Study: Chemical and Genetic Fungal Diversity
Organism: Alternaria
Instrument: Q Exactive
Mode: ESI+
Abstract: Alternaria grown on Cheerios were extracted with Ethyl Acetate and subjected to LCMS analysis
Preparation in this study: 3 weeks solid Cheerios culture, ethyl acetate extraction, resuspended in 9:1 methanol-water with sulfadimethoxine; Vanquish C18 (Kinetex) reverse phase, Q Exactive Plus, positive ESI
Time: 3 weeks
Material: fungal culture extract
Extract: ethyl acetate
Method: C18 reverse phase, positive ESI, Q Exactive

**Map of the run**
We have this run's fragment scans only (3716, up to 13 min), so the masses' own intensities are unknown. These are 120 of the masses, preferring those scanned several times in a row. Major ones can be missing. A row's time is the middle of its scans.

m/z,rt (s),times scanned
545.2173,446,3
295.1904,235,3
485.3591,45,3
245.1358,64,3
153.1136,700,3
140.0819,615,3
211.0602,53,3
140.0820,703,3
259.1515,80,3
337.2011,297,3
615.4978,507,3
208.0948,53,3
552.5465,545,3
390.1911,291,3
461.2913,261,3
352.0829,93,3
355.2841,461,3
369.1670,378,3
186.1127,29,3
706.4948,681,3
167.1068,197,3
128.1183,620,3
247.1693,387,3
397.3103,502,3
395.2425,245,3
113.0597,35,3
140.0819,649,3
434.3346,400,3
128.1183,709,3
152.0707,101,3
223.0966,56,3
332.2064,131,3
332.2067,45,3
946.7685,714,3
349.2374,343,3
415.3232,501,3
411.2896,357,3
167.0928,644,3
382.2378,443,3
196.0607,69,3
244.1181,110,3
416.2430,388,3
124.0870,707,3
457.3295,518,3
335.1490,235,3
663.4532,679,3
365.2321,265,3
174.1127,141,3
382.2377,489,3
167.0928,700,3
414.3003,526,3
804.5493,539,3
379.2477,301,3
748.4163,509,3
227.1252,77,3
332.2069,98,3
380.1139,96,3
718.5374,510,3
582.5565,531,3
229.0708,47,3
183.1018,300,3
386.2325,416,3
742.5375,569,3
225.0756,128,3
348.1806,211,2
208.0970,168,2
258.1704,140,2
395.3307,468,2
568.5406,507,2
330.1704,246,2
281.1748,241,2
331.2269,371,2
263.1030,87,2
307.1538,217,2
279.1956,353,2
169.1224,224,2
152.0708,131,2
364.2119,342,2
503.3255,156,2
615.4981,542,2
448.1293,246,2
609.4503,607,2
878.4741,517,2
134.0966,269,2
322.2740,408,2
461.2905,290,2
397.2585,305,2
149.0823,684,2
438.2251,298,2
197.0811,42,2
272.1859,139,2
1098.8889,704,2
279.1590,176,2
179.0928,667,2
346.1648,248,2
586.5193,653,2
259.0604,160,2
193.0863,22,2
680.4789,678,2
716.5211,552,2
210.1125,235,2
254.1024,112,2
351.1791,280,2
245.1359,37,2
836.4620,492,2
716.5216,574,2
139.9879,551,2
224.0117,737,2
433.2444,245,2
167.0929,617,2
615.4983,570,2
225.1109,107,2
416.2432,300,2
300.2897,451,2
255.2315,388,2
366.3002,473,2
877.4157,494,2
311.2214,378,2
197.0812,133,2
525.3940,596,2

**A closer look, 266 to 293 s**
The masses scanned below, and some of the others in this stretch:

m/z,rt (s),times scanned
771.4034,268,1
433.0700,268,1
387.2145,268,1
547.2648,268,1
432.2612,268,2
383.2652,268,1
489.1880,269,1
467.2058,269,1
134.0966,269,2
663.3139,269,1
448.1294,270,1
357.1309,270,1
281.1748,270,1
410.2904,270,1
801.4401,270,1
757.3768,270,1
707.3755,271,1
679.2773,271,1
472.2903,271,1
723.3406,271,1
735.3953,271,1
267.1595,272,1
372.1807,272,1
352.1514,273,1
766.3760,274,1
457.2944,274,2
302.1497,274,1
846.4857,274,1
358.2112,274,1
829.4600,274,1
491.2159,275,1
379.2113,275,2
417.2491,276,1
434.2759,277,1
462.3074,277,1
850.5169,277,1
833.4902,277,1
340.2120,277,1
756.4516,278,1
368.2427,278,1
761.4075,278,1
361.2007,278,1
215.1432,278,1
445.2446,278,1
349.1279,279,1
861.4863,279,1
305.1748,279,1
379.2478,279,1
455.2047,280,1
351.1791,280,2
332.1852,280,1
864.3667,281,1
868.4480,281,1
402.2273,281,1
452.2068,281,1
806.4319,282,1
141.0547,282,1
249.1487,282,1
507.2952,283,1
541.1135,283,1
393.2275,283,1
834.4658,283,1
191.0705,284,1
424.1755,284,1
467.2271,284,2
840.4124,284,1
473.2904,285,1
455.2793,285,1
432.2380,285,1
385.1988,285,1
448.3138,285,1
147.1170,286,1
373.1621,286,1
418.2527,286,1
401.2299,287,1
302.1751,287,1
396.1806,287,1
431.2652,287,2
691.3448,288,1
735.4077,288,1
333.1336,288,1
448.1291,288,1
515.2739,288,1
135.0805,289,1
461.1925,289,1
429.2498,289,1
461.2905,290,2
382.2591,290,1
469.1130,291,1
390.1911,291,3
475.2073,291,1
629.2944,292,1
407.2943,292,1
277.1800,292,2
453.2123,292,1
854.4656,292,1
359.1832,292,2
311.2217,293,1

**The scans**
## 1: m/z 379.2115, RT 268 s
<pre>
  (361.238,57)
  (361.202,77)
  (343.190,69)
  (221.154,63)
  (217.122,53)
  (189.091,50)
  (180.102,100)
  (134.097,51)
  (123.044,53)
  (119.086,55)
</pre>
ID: Ion formula C21H31O6+; adduct and structure open.
Peak assignments: m/z 119.086 C9H11+ | m/z 123.044 C7H7O2+ | m/z 189.091 C12H13O2+ (loss of C9H18O4) | m/z 217.122 C14H17O2+ (loss of C7H14O4) | m/z 221.154 C14H21O2+ (loss of C7H10O4) | m/z 343.190 C21H27O4+ (loss of 2 H2O) | m/z 361.202 C21H29O5+ (loss of H2O)

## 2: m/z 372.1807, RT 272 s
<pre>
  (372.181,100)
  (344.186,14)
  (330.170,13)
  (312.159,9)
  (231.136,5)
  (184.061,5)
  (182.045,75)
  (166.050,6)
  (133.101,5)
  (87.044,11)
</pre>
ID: Ion formula C21H26NO5+; adduct and structure open. Class: Pyrans.
Peak assignments: m/z 87.044 C4H7O2+ | m/z 166.050 C8H8NO3+ | m/z 182.045 C8H8NO4+ (loss of C13H18O) | m/z 184.061 C8H10NO4+ (loss of C13H16O) | m/z 312.159 C19H22NO3+ (loss of C2H4O2) | m/z 330.170 C19H24NO4+ (loss of C2H2O) | m/z 344.186 C20H26NO4+ (loss of CO) | m/z 372.181 C21H26NO5+ (precursor)

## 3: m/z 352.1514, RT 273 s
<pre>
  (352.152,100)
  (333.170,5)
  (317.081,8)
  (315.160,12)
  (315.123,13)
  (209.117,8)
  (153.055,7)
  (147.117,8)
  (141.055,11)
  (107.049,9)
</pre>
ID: Ion C19H23NNaO4+, likely [M+Na]+ of C19H23NO4; structure open.
Peak assignments: m/z 107.049 C7H7O+ | m/z 141.055 C7H9O3+ | m/z 153.055 C8H9O3+ (loss of C11H14NNaO) | m/z 209.117 C12H17O3+ (loss of C7H6NNaO) | m/z 315.160 C19H23O4+ (loss of NNa) | m/z 352.152 C19H23NNaO4+ (precursor)

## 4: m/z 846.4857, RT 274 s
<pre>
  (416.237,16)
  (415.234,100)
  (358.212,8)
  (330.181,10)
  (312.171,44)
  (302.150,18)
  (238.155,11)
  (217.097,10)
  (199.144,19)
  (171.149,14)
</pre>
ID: Likely Tentoxin, CC(C)CC1NC(=O)C(C)N(C)C(=O)CNC(=O)C(=Cc2ccccc2)N(C)C1=O or a close isomer (C22H30N4O4, [2M+NH4]+). This ion alone may not settle the call.
Peak assignments: m/z 171.149 C9H19N2O+ | m/z 199.144 C10H19N2O2+ | m/z 217.097 C12H13N2O2+ | m/z 238.155 C12H20N3O2+ | m/z 302.150 C16H20N3O3+ | m/z 312.171 C18H22N3O2+ | m/z 330.181 C18H24N3O3+ | m/z 358.212 C20H28N3O3+

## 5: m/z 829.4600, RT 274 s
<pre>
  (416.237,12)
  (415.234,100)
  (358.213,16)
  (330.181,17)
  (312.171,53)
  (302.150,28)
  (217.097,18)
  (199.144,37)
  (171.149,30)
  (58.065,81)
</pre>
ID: Comes out with scan 4, and the two masses fit one molecule, C22H30N4O4, as [2M+NH4]+ there and [2M+H]+ here. The ion is then C44H61N8O8+.
Peak assignments: m/z 58.065 C3H8N+ | m/z 171.149 C9H19N2O+ | m/z 199.144 C10H19N2O2+ | m/z 217.097 C12H13N2O2+ | m/z 302.150 C16H20N3O3+ | m/z 312.171 C18H22N3O2+ | m/z 330.181 C18H24N3O3+ | m/z 358.213 C20H28N3O3+

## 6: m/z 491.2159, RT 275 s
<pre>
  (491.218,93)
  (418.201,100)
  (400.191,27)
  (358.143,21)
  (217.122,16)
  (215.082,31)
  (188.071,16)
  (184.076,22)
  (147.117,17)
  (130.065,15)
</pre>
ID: Likely metal adduct ion.

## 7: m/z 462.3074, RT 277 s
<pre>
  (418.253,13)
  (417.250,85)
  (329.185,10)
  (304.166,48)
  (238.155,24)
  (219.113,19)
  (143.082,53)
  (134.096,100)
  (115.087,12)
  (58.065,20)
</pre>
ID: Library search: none. Tentative formulas, best first: C24H40N5O4+ 0.39. Precursor loses C2H7N to 417.250. By mass alone: 143.082 C6H11N2O2+, 134.096 C9H12N+, 115.087 C5H11N2O+, 58.065 C3H8N+.

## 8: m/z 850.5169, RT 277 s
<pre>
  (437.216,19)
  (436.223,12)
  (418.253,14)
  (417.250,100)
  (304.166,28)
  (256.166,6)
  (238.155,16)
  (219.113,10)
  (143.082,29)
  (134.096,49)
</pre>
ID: Ion C44H68N9O8+, likely [2M+NH4]+ of C22H32N4O4; structure open. This ion alone may not settle the call.
Peak assignments: m/z 134.096 C9H12N+ | m/z 143.082 C6H11N2O2+ | m/z 219.113 C12H15N2O2+ | m/z 238.155 C12H20N3O2+ | m/z 256.166 C12H22N3O3+ | m/z 304.166 C16H22N3O3+ | m/z 436.223 C25H30N3O4+

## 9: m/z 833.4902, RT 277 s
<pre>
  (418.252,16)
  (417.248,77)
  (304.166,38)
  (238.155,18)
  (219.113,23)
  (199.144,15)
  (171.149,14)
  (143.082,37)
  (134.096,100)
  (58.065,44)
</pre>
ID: Elutes with scan 8, and together they fit one molecule, C22H32N4O4, as [2M+NH4]+ there and [2M+H]+ here. The ion is then C44H65N8O8+.
Peak assignments: m/z 58.065 C3H8N+ | m/z 134.096 C9H12N+ | m/z 143.082 C6H11N2O2+ | m/z 171.149 C9H19N2O+ | m/z 199.144 C10H19N2O2+ | m/z 219.113 C12H15N2O2+ | m/z 238.155 C12H20N3O2+ | m/z 304.166 C16H22N3O3+

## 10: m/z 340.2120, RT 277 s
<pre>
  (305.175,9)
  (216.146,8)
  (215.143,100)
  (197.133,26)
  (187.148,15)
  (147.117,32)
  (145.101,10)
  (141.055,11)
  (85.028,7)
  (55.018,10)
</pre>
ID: Ion C18H30NO5+, likely [M+NH4]+ of C18H26O5; structure open.
Peak assignments: m/z 55.018 C3H3O+ | m/z 85.028 C4H5O2+ | m/z 141.055 C7H9O3+ (loss of C11H21NO2) | m/z 145.101 C11H13+ (loss of C7H17NO5) | m/z 187.148 C14H19+ (loss of C4H11NO5) | m/z 197.133 C15H17+ | m/z 215.143 C15H19O+ | m/z 305.175 C18H25O4+ (loss of H2O + NH3)

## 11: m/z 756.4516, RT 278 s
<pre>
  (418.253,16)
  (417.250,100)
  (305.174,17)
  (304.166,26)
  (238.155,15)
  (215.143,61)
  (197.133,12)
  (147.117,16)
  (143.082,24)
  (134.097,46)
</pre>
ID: Ion formula probably C39H66NO13+. This ion alone may not settle the call.
Peak assignments: m/z 197.133 C15H17+ | m/z 215.143 C15H19O+ | m/z 305.174 C18H25O4+ | m/z 417.250 C21H37O8+

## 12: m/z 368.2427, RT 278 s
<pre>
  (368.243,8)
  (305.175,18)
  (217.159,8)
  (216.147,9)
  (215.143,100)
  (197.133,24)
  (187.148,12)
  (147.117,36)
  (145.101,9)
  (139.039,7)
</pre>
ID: Ion C20H34NO5+, likely [M+NH4]+ of C20H30O5; structure open. Much of the strong signal is not assigned to this ion.

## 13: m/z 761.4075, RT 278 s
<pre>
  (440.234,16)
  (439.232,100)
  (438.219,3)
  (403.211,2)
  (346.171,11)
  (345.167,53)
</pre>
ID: [M+Na]+ of C39H62O13; a weak lead is CC1OC(OC2C(OC3CCC4(C)C(=CCC5C4CCC4(C)C5CC5OC6(CCC(CO)CO6)C(C)C54)C3)OC(CO)C(O)C2O)C(O)C(O)C1O or something close to it. Class: Steroids and steroid derivatives. This ion alone may not settle the call.
Peak assignments: m/z 345.167 C18H26NaO5+

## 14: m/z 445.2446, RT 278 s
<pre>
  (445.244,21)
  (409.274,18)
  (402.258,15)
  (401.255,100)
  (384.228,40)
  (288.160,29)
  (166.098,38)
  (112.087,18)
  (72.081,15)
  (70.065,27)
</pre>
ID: Ion formula probably C23H33N4O5+.
Peak assignments: m/z 70.065 C4H8N+ | m/z 72.081 C4H10N+ | m/z 112.087 C5H10N3+ | m/z 166.098 C8H12N3O+ | m/z 288.160 C17H22NO3+ (loss of C6H11N3O2) | m/z 384.228 C22H30N3O3+ (loss of CH3NO2) | m/z 401.255 C22H33N4O3+ (loss of CO2) | m/z 445.244 C23H33N4O5+ (precursor)

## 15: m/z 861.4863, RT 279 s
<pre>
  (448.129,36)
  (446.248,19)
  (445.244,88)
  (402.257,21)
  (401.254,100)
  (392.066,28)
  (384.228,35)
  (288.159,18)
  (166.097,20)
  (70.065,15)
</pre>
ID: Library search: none. No confident formula. By mass alone: 166.097 C8H12N3O+, 70.065 C4H8N+.

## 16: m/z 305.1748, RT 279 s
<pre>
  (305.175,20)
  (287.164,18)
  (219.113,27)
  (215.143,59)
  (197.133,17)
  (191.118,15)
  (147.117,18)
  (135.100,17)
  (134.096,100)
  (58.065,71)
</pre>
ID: Ion formula C18H25O4+; adduct and structure open. This scan alone may not settle the call. Much of the strong signal is not assigned to this ion.

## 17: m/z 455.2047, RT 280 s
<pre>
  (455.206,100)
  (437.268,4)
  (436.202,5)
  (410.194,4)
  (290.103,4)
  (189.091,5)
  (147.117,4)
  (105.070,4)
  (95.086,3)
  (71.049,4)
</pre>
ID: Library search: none. No confident formula. By mass alone: 105.070 C8H9+, 95.086 C7H11+, 71.049 C4H7O+.

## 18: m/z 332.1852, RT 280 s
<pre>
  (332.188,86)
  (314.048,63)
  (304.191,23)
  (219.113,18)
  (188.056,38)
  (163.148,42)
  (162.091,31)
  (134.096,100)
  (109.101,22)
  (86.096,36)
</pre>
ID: Ion formula probably C19H26NO4+.
Peak assignments: m/z 86.096 C5H12N+ | m/z 109.101 C8H13+ | m/z 134.096 C9H12N+ (loss of C10H14O4) | m/z 162.091 C10H12NO+ (loss of C9H14O3) | m/z 163.148 C12H19+ (loss of C7H7NO4) | m/z 304.191 C18H26NO3+ (loss of CO) | m/z 332.188 C19H26NO4+ (precursor)

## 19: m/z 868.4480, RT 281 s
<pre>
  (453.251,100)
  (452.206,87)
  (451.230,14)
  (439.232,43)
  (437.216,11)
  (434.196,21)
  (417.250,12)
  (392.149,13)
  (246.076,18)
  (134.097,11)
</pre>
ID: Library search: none. No confident formula. By mass alone: 134.097 C9H12N+.

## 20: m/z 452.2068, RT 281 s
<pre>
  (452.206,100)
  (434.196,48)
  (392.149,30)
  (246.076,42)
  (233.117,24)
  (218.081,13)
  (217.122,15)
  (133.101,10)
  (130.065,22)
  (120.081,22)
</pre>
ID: Ion formula C26H30NO6+; adduct and structure open.
Peak assignments: m/z 120.081 C8H10N+ | m/z 130.065 C9H8N+ | m/z 217.122 C14H17O2+ | m/z 218.081 C12H12NO3+ | m/z 233.117 C14H17O3+ | m/z 246.076 C13H12NO4+ | m/z 392.149 C23H22NO5+ (loss of C3H8O) | m/z 434.196 C26H28NO5+ (loss of H2O) | m/z 452.206 C26H30NO6+ (precursor)

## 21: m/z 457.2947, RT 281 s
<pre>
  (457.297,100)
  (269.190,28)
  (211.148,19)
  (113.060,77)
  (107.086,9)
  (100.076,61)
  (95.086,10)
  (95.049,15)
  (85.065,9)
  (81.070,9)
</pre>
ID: Ion formula probably C28H41O5+.
Peak assignments: m/z 81.070 C6H9+ | m/z 85.065 C5H9O+ | m/z 95.049 C6H7O+ | m/z 95.086 C7H11+ | m/z 107.086 C8H11+ | m/z 113.060 C6H9O2+ | m/z 211.148 C16H19+ | m/z 269.190 C19H25O+ (loss of C9H16O4) | m/z 457.297 C28H41O5+ (precursor)

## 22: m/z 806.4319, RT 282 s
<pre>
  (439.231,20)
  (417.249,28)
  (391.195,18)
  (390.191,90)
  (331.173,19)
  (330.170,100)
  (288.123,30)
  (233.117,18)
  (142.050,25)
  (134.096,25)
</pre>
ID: Ion formula probably C42H64NO14+. This ion alone may not settle the call.
Peak assignments: m/z 134.096 C9H12N+ | m/z 142.050 C6H8NO3+ | m/z 233.117 C14H17O3+ | m/z 288.123 C16H18NO4+ | m/z 330.170 C19H24NO4+ | m/z 390.191 C21H28NO6+ | m/z 417.249 C21H37O8+ | m/z 439.231 C23H35O8+

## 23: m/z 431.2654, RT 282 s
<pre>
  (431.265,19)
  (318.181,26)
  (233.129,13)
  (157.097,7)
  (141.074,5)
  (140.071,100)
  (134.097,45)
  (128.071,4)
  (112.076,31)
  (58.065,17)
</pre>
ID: Ion C23H35N4O4+, likely [M+H]+ of C23H34N4O4; structure open. Class: Carboxylic acids and derivatives.
Peak assignments: m/z 58.065 C3H8N+ | m/z 112.076 C6H10NO+ | m/z 134.097 C9H12N+ | m/z 140.071 C7H10NO2+ | m/z 157.097 C7H13N2O2+ | m/z 233.129 C13H17N2O2+ (loss of C10H18N2O2) | m/z 318.181 C17H24N3O3+ (loss of C6H11NO) | m/z 431.265 C23H35N4O4+ (precursor)

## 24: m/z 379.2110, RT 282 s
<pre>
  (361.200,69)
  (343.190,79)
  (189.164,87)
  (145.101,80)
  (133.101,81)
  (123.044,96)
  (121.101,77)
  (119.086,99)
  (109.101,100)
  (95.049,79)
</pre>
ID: Ion C21H31O6+, likely [M+H]+ of C21H30O6; structure open.
Peak assignments: m/z 95.049 C6H7O+ | m/z 109.101 C8H13+ | m/z 119.086 C9H11+ | m/z 123.044 C7H7O2+ | m/z 145.101 C11H13+ | m/z 189.164 C14H21+ (loss of C7H10O6) | m/z 343.190 C21H27O4+ (loss of 2 H2O) | m/z 361.200 C21H29O5+ (loss of H2O)

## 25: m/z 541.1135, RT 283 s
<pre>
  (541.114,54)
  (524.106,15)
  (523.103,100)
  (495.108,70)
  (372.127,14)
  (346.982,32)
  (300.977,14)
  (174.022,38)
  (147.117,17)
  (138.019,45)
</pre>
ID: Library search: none. No confident formula. Precursor loses H2O to 523.103, CH2O2 to 495.108.

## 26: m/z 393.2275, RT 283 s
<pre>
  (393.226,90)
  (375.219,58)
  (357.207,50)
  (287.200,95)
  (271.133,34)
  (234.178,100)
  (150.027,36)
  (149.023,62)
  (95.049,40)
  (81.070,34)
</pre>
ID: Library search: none. No confident formula. Precursor loses 2 H2O to 357.207. By mass alone: 95.049 C6H7O+, 81.070 C6H9+.

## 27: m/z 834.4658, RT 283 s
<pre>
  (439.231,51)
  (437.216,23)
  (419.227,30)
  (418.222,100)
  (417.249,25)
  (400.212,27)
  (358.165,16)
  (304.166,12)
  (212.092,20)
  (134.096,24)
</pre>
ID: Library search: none. No confident formula. By mass alone: 134.096 C9H12N+.

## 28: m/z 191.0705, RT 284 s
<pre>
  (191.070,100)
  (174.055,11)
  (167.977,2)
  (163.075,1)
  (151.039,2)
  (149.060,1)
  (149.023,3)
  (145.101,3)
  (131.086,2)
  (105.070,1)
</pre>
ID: Ion formula C11H11O3+; adduct and structure open. This scan alone may not settle the call.

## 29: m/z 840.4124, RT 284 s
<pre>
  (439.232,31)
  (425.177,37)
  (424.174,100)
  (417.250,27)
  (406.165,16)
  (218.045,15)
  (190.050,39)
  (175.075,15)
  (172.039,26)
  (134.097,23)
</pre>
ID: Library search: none. No confident formula. By mass alone: 134.097 C9H12N+.

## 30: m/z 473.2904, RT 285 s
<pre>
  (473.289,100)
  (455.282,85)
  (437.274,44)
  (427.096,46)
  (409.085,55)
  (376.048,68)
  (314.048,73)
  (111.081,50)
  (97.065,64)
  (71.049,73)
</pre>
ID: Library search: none. No confident formula. By mass alone: 111.081 C7H11O+, 97.065 C6H9O+, 71.049 C4H7O+.

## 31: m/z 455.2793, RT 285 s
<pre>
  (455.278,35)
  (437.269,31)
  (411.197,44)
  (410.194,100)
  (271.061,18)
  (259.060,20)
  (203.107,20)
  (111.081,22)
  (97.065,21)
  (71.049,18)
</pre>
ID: Ion formula probably C28H39O5+.
Peak assignments: m/z 71.049 C4H7O+ | m/z 97.065 C6H9O+ | m/z 111.081 C7H11O+ | m/z 203.107 C13H15O2+ | m/z 259.060 C14H11O5+ (loss of C14H28) | m/z 271.061 C15H11O5+ (loss of C13H28) | m/z 437.269 C28H37O4+ (loss of H2O) | m/z 455.278 C28H39O5+ (precursor)

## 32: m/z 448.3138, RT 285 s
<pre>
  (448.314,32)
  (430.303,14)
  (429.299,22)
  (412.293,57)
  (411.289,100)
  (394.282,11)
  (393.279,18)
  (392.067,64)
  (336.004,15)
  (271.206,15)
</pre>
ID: Ion formula probably C27H43O5+. The selected precursor is its M+1 isotope peak.

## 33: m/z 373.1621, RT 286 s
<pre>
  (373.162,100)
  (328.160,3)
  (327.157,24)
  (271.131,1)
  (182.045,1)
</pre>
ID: Ion formula probably C19H26NaO6+.
Peak assignments: m/z 327.157 C18H24NaO4+ (loss of CH2O2) | m/z 373.162 C19H26NaO6+ (precursor)

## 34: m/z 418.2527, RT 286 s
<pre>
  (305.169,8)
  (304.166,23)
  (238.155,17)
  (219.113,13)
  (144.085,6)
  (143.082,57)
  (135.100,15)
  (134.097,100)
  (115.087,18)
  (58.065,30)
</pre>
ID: Ion C22H33N4O4+, likely [M+H]+ of C22H32N4O4; structure open. The selected precursor is its M+1 isotope peak.

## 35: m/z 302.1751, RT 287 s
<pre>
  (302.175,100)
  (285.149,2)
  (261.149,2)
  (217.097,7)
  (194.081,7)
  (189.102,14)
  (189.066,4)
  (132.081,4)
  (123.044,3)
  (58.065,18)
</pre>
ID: Ion formula probably C18H24NO3+.
Possible structures for C18H24NO3 [M]+ (probability): COc1ccc2c3c1OC1CC(O)C=CC31CC[N+](C)(C)C2, p=0.18 | COc1ccc2c3c1OC1C(O)CC=CC31CC[N+](C)(C)C2, p=0.06 | something else, p=0.76
Peak assignments: m/z 58.065 C3H8N+ | m/z 123.044 C7H7O2+ (loss of C11H17NO) | m/z 132.081 C9H10N+ (loss of C9H14O3) | m/z 194.081 C10H12NO3+ (loss of C8H12) | m/z 261.149 C16H21O3+ (loss of C2H3N) | m/z 285.149 C18H21O3+ (loss of NH3) | m/z 302.175 C18H24NO3+ (precursor)

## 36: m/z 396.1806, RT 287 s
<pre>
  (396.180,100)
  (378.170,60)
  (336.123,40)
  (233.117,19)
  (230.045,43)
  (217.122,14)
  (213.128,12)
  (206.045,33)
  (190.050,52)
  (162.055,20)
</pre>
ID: Ion C23H26NO5+, likely [M+H]+ of C23H25NO5; structure open.
Peak assignments: m/z 162.055 C9H8NO2+ | m/z 190.050 C10H8NO3+ | m/z 206.045 C10H8NO4+ (loss of C13H18O) | m/z 213.128 C15H17O+ (loss of C8H9NO4) | m/z 217.122 C14H17O2+ (loss of C9H9NO3) | m/z 230.045 C12H8NO4+ (loss of C11H18O) | m/z 233.117 C14H17O3+ (loss of C9H9NO2) | m/z 336.123 C20H18NO4+ (loss of C3H8O) | m/z 378.170 C23H24NO4+ (loss of H2O) | m/z 396.180 C23H26NO5+ (precursor)

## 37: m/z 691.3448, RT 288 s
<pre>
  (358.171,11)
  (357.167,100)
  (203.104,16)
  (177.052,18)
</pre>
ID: Ion formula probably C38H52NaO10+. This ion alone may not settle the call.
Peak assignments: m/z 177.052 C8H10NaO3+ | m/z 203.104 C11H16NaO2+ | m/z 357.167 C19H26NaO5+

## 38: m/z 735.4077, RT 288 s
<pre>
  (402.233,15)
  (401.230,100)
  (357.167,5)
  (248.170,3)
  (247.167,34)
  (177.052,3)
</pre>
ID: Ion C41H60NaO10+, likely [M+Na]+ of C41H60O10; structure open. This ion alone may not settle the call.
Peak assignments: m/z 247.167 C14H24NaO2+ | m/z 357.167 C19H26NaO5+ | m/z 401.230 C22H34NaO5+

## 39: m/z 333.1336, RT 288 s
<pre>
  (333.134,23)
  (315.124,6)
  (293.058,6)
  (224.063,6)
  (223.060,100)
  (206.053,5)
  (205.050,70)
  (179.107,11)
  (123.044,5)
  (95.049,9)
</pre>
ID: Ion formula C18H21O6+; adduct and structure open.
Peak assignments: m/z 95.049 C6H7O+ | m/z 123.044 C7H7O2+ | m/z 179.107 C11H15O2+ (loss of C7H6O4) | m/z 205.050 C11H9O4+ (loss of C7H12O2) | m/z 223.060 C11H11O5+ (loss of C7H10O) | m/z 315.124 C18H19O5+ (loss of H2O) | m/z 333.134 C18H21O6+ (precursor)

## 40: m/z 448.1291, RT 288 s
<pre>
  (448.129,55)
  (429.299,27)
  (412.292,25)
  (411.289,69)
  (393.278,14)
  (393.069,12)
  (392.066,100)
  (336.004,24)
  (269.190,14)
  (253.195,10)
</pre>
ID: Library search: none. No confident formula. Precursor loses C4H8 to 392.066.

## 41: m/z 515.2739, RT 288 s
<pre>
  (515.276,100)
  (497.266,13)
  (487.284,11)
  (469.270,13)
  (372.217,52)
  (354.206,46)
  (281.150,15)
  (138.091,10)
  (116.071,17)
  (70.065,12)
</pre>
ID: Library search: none. Tentative formulas, best first: C28H39N2O7+ 0.54. Under C28H39N2O7+: fragments: 497.266 C28H37N2O6+, 469.270 C27H37N2O5+, 372.217 C22H30NO4+, 354.206 C22H28NO3+, 281.150 C14H21N2O4+, 138.091 C8H12NO+, 116.071 C5H10NO2+, 70.065 C4H8N+.

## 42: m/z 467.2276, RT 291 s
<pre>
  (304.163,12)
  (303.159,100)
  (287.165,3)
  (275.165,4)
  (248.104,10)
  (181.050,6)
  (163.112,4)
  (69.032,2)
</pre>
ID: Ion formula probably C24H35O9+.
Peak assignments: m/z 181.050 C9H9O4+ | m/z 303.159 C18H23O4+ (loss of C6H12O5)

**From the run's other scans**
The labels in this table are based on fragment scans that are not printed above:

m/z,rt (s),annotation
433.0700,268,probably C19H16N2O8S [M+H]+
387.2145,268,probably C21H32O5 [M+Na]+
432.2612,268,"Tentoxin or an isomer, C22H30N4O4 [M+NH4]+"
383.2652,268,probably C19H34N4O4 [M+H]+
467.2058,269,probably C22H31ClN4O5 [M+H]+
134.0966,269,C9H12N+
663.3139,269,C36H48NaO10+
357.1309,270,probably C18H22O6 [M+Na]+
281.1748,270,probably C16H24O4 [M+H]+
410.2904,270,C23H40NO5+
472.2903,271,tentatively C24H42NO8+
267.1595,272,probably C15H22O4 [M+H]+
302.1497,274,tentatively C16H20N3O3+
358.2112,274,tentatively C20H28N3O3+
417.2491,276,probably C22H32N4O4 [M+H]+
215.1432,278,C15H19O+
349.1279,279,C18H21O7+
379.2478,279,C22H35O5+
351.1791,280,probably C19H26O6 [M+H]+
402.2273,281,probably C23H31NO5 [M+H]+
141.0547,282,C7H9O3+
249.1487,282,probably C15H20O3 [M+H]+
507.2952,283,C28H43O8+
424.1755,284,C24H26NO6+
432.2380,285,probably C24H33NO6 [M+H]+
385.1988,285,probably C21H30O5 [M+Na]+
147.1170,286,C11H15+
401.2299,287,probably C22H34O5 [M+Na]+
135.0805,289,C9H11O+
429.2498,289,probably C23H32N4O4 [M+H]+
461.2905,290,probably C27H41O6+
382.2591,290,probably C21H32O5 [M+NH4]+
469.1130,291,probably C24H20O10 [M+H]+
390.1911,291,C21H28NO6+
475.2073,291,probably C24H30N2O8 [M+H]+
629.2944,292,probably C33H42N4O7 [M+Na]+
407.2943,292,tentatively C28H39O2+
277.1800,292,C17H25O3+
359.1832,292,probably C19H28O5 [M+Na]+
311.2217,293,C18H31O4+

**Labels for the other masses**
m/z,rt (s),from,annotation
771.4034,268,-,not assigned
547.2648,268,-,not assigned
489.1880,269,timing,probably [M+Na]+ of the molecule that gives 467.2058 (C22H31ClN4O5)
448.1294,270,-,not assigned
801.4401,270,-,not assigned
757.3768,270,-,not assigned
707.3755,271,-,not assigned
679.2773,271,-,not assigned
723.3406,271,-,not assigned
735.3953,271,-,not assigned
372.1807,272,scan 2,C21H26NO5+
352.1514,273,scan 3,probably C19H23NO4 [M+Na]+
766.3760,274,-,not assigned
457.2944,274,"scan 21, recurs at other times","tentatively C28H41O5+ (perhaps background, or a peak's tail)"
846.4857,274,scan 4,"likely Tentoxin or an isomer, C22H30N4O4 [2M+NH4]+"
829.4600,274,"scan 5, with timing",probably [2M+H]+ of the molecule that gives 846.4857 (likely Tentoxin or an isomer)
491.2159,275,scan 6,probably a metal adduct ion
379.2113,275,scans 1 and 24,probably C21H30O6 [M+H]+
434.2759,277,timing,probably [M+NH4]+ of the molecule that gives 417.2491 (C22H32N4O4)
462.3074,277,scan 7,not assigned
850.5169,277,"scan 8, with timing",probably [2M+NH4]+ of the molecule that gives 417.2491 (C22H32N4O4)
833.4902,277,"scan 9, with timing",probably [2M+H]+ of the molecule that gives 417.2491 (C22H32N4O4)
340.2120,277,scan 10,probably C18H26O5 [M+NH4]+
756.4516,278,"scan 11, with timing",probably [M+NH4]+ of the molecule that gives 761.4075 (C39H62O13)
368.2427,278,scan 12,probably C20H30O5 [M+NH4]+ (the spectrum may be mixed)
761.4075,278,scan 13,"tentatively CC1OC(OC2C(OC3CCC4(C)C(=CCC5C4CCC4(C)C5CC5OC6(CCC(CO)CO6)C(C)C54)C3)OC(CO)C(O)C2O)C(O)C(O)C1O or an isomer, C39H62O13 [M+Na]+"
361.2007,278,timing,probably [M+H-H2O]+ of the molecule that gives 379.2113 (C21H30O6)
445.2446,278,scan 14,tentatively C23H33N4O5+
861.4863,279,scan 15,not assigned
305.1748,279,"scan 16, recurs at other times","probably C18H25O4+ (the spectrum may be mixed) (perhaps background, or a peak's tail)"
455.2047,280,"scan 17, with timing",probably [M+K]+ of the molecule that gives 417.2491 (C22H32N4O4)
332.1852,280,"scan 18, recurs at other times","tentatively C19H26NO4+ (perhaps background, or a peak's tail)"
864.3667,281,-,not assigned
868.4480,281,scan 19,not assigned
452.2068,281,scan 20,C26H30NO6+
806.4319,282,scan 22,tentatively C42H64NO14+
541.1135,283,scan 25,not assigned
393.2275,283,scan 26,not assigned
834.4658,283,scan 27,not assigned
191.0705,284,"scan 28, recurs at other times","probably C11H11O3+ (perhaps background, or a peak's tail)"
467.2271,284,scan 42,tentatively C24H35O9+
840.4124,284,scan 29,not assigned
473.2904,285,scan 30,not assigned
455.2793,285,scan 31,tentatively C28H39O5+
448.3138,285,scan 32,perhaps an isotope peak of C27H43O5+
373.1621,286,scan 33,tentatively C19H26NaO6+
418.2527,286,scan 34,perhaps an isotope peak of C22H33N4O4+
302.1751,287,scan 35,tentatively C18H24NO3+
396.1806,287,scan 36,probably C23H25NO5 [M+H]+
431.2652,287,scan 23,probably C23H34N4O4 [M+H]+
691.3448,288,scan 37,tentatively C38H52NaO10+
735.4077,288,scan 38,probably C41H60O10 [M+Na]+
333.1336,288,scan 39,C18H21O6+
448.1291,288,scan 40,not assigned
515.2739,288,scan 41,not assigned
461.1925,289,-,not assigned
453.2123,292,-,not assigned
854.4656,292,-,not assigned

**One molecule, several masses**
- At 269 s, 2 masses probably come from one molecule, C22H31ClN4O5: 467.2058 [M+H]+ and 489.1880 [M+Na]+.
- At 274 s, 2 masses probably come from one molecule, likely Tentoxin or an isomer (C22H30N4O4): 846.4857 [2M+NH4]+ and 829.4600 [2M+H]+.
- At 275 s, 2 masses probably come from one molecule, C21H30O6: 379.2113 [M+H]+ and 361.2007 [M+H-H2O]+.
- At 276 s, 5 masses probably come from one molecule, C22H32N4O4: 417.2491 [M+H]+, 434.2759 [M+NH4]+, 455.2047 [M+K]+, 833.4902 [2M+H]+ and 850.5169 [2M+NH4]+.
- At 278 s, 2 masses probably come from one molecule, tentatively CC1OC(OC2C(OC3CCC4(C)C(=CCC5C4CCC4(C)C5CC5OC6(CCC(CO)CO6)C(C)C54)C3)OC(CO)C(O)C2O)C(O)C(O)C1O or an isomer (C39H62O13): 761.4075 [M+Na]+ and 756.4516 [M+NH4]+.